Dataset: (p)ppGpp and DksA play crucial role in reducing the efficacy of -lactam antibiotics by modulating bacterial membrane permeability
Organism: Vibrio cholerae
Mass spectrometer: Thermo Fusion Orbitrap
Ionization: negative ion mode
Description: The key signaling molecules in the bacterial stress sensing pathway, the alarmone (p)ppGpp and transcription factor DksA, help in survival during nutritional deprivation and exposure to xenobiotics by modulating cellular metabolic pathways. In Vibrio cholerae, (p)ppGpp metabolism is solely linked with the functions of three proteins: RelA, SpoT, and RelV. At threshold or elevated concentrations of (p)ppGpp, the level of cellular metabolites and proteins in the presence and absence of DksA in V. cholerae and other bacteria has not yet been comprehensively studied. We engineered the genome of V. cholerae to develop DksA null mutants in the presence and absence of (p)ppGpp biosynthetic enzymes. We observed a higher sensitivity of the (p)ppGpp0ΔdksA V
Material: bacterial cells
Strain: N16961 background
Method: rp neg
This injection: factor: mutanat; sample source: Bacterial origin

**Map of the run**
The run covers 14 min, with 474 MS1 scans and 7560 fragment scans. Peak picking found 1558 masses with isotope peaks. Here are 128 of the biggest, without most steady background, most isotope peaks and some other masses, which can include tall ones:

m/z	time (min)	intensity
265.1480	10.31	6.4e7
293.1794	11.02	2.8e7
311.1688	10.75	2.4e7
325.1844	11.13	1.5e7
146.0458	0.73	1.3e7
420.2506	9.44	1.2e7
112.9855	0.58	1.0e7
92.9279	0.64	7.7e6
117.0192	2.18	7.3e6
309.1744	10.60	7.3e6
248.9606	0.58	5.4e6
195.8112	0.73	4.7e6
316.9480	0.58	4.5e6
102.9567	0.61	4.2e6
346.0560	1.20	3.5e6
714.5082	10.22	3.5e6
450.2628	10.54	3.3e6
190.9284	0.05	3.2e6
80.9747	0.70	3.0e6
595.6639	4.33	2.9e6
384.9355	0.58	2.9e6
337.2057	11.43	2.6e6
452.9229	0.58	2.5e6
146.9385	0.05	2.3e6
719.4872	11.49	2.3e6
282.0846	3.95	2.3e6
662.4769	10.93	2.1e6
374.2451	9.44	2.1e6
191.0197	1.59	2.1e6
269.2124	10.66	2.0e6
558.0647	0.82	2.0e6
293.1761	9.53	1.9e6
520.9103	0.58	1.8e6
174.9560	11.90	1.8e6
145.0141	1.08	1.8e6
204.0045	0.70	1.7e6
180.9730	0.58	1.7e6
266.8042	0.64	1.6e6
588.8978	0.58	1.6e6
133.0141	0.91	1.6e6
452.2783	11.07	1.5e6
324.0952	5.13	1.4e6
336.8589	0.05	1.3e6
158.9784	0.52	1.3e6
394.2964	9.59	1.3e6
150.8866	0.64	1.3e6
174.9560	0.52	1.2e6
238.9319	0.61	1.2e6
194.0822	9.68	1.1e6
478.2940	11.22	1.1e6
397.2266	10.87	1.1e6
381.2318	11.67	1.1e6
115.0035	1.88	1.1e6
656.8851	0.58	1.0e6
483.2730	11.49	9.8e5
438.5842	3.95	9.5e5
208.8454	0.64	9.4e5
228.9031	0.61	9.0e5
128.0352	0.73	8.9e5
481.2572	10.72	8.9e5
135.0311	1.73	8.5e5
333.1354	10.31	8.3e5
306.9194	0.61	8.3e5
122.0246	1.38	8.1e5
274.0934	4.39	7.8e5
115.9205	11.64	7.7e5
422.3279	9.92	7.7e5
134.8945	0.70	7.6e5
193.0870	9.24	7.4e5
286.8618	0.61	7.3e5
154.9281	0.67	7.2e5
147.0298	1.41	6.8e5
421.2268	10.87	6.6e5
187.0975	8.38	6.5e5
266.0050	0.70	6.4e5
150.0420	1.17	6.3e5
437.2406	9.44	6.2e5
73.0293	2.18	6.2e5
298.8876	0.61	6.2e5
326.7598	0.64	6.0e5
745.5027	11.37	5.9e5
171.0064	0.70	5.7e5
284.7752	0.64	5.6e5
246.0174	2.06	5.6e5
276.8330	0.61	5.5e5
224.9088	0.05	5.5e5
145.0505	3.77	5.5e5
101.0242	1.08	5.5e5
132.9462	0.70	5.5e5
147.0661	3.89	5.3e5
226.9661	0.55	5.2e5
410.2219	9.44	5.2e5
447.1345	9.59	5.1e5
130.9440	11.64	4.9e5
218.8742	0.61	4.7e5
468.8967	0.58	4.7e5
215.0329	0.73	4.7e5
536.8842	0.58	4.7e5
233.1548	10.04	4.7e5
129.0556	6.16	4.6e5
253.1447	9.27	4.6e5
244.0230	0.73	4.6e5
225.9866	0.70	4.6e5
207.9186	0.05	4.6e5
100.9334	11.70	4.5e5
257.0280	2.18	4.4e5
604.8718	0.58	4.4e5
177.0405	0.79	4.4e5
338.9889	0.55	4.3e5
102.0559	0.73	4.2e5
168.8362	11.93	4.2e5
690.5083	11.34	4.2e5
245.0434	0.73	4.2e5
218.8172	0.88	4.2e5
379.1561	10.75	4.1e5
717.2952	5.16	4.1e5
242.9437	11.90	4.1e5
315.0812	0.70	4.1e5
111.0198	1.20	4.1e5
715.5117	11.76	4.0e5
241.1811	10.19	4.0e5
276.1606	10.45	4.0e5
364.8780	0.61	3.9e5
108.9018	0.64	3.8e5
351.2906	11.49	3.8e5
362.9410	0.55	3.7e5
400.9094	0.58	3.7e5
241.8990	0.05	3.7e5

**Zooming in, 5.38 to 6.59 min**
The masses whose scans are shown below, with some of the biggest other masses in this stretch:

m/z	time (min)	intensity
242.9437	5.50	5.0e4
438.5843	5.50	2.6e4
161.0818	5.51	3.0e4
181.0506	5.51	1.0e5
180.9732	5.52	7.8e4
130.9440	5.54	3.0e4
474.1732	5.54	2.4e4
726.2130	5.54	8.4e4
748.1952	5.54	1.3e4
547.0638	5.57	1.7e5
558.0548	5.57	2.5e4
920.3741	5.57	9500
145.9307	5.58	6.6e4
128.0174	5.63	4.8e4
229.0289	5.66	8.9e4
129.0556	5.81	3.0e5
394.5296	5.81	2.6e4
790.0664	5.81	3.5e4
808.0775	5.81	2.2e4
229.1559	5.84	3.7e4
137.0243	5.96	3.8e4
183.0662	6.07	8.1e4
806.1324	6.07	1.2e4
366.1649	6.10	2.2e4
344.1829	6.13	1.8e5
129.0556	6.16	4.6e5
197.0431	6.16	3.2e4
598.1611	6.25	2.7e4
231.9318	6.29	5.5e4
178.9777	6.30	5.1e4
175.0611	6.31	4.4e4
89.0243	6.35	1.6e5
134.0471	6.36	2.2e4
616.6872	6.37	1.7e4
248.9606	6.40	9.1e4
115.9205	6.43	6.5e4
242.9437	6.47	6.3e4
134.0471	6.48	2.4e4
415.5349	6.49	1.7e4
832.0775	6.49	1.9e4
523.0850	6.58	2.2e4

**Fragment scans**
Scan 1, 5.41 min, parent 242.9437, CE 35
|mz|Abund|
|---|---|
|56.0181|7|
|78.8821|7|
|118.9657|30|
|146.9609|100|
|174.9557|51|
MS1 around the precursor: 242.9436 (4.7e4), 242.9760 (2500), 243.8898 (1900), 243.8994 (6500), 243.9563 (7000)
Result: Reads as inorganic or metal-containing ion. This scan alone may not settle the call. Estimated probability 0.78.

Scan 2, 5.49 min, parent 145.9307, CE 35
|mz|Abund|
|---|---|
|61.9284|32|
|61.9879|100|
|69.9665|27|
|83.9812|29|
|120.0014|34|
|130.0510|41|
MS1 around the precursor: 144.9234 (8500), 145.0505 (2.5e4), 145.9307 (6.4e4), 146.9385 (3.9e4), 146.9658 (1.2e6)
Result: Reads as inorganic or metal-containing ion. Estimated probability 0.65.

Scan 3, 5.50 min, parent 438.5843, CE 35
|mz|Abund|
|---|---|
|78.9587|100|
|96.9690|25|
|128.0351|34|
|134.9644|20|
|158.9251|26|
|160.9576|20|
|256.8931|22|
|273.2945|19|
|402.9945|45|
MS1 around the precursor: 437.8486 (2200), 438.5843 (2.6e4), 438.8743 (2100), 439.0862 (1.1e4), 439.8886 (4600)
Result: Reads as inorganic or metal-containing ion. Estimated probability 0.65.

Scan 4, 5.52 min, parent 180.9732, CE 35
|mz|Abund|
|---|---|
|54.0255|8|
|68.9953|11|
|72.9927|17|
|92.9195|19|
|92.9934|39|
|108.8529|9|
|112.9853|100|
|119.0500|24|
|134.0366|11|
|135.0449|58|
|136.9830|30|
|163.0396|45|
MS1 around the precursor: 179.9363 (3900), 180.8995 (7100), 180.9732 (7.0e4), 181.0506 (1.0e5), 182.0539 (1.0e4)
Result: [M-H+HCOONa]- of C2HF3O2; best candidate, uncertain: Trifluoroacetic acid, O=C(O)C(F)(F)F. Another ion of the same compound would help confirm this. Estimated probability 0.67. The spectrum may be mixed.
Peak assignments: m/z 136.9830 C2HF3NaO2-; m/z 112.9853 C2F3O2-; m/z 72.9927 C2HO3-; m/z 68.9953 CF3-

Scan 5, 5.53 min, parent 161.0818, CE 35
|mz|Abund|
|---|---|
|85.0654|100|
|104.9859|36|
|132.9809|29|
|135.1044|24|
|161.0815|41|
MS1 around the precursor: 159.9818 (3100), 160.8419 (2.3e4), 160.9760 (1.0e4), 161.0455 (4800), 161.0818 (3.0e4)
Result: Tentative composition C7H13O4-. Estimated probability 0.83. The spectrum may be mixed.
Peak assignments: m/z 161.0815 precursor; m/z 85.0654 C5H9O-

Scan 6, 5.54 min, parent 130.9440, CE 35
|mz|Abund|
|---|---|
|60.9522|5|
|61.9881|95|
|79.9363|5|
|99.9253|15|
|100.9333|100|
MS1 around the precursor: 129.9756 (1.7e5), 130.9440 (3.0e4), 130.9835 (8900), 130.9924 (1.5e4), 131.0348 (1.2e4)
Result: Reads as inorganic or metal-containing ion. Estimated probability 0.80. The spectrum may be mixed.

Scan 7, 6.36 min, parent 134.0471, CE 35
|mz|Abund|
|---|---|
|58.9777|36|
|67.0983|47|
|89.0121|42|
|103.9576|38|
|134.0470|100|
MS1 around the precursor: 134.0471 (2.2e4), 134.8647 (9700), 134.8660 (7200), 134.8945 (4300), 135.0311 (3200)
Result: Tentative composition C5H4N5-. This scan alone may not settle the call. Much of the strong signal is not assigned to this ion.

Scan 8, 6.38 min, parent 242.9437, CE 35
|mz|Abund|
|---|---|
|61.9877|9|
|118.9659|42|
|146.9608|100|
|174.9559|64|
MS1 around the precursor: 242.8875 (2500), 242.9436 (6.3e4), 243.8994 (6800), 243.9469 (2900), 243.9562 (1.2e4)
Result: Reads as inorganic or metal-containing ion. This scan alone may not settle the call. Estimated probability 0.78.

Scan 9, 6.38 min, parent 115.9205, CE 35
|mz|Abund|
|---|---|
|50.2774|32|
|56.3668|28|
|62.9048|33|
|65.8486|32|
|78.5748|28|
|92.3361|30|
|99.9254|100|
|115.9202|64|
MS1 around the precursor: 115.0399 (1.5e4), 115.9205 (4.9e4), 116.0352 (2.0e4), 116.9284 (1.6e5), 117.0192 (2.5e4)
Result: Reads as inorganic or metal-containing ion. This scan alone may not settle the call. Estimated probability 0.78.

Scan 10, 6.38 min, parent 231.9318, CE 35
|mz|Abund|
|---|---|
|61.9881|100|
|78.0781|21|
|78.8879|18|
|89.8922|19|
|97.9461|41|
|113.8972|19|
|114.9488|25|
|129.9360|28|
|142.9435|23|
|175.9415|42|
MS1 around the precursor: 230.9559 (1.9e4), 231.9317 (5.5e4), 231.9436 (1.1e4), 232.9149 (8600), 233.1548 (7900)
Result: Reads as inorganic or metal-containing ion. Estimated probability 0.80.

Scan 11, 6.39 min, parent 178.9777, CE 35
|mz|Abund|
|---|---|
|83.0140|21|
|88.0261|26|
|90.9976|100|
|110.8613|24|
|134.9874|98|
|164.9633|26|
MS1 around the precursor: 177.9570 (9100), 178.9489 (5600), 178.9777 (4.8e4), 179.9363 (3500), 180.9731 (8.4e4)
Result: Reads as inorganic or metal-containing ion. This scan alone may not settle the call. Estimated probability 0.78.

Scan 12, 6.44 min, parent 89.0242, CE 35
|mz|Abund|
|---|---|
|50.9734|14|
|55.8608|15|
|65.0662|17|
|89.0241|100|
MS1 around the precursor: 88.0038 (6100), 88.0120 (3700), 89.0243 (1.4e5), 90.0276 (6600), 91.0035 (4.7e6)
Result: Composition C3H5O3-; not identified further. This scan alone may not settle the call.

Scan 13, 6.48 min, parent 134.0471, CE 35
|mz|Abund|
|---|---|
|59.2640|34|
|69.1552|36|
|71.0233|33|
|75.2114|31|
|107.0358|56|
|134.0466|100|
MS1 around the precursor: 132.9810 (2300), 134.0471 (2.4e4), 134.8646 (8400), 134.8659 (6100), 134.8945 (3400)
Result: Tentative composition C5H4N5-. This scan alone may not settle the call.

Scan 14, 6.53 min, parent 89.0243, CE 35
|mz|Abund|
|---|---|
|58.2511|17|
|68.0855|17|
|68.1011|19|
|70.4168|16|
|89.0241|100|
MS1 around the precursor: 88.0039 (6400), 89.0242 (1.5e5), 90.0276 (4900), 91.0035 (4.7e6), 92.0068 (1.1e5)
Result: Composition C3H5O3-; not identified further. This scan alone may not settle the call.

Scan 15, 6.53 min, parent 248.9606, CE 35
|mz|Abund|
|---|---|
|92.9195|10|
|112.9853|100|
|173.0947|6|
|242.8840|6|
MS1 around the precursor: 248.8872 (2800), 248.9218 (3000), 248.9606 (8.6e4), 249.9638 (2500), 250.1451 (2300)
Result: Reads as inorganic or metal-containing ion. Estimated probability 0.65.

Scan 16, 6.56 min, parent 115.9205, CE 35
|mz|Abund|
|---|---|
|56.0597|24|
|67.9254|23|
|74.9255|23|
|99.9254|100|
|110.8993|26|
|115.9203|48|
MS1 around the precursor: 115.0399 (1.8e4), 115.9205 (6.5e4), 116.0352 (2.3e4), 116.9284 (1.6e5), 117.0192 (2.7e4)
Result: Reads as inorganic or metal-containing ion. Estimated probability 0.65.

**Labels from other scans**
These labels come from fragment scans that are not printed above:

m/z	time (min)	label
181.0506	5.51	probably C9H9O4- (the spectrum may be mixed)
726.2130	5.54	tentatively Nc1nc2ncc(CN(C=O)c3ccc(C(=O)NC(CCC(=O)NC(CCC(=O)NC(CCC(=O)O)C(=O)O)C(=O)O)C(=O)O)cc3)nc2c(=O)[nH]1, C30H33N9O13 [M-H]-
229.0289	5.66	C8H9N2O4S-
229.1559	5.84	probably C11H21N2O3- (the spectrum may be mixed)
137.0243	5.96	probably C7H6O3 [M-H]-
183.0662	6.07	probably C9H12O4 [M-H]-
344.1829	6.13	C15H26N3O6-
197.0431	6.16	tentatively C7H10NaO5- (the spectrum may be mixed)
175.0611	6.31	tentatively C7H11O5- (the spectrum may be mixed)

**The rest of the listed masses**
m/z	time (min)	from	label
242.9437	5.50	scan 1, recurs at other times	probably an inorganic or metal-containing ion (perhaps background, or a peak's tail)
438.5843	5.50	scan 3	probably an inorganic or metal-containing ion
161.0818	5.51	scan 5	tentatively C7H13O4- (the spectrum may be mixed)
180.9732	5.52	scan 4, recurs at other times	tentatively Trifluoroacetic acid, C2HF3O2 [M-H+HCOONa]- (the spectrum may be mixed), usually a lab contaminant (perhaps background, or a peak's tail)
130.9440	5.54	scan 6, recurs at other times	probably an inorganic or metal-containing ion (perhaps background, or a peak's tail)
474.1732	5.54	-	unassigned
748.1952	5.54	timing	probably [M+Na-2H]- of the molecule that gives 726.2130 (C30H33N9O13)
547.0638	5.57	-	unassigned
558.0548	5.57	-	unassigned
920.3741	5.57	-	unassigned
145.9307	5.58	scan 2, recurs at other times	probably an inorganic or metal-containing ion (perhaps background, or a peak's tail)
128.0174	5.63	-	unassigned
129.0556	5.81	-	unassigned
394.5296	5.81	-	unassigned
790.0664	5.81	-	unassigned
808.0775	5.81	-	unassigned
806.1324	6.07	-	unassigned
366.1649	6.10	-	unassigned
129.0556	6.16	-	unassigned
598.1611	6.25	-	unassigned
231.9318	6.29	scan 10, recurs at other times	probably an inorganic or metal-containing ion (perhaps background, or a peak's tail)
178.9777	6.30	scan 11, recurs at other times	probably an inorganic or metal-containing ion (perhaps background, or a peak's tail)
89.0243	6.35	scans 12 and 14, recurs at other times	probably C3H5O3- (perhaps background, or a peak's tail)
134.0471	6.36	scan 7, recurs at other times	tentatively C5H4N5- (the spectrum may be mixed) (perhaps background, or a peak's tail)
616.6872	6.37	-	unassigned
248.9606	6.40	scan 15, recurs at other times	probably an inorganic or metal-containing ion (perhaps background, or a peak's tail)
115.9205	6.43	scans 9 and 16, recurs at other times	probably an inorganic or metal-containing ion (perhaps background, or a peak's tail)
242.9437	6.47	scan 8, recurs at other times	probably an inorganic or metal-containing ion (perhaps background, or a peak's tail)
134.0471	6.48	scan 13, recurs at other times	tentatively C5H4N5- (perhaps background, or a peak's tail)
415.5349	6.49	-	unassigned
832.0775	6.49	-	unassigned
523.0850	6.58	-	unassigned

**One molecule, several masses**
- At 5.54 min, 2 masses probably come from one molecule, tentatively Nc1nc2ncc(CN(C=O)c3ccc(C(=O)NC(CCC(=O)NC(CCC(=O)NC(CCC(=O)O)C(=O)O)C(=O)O)C(=O)O)cc3)nc2c(=O)[nH]1 (C30H33N9O13): 726.2130 [M-H]- and 748.1952 [M+Na-2H]-.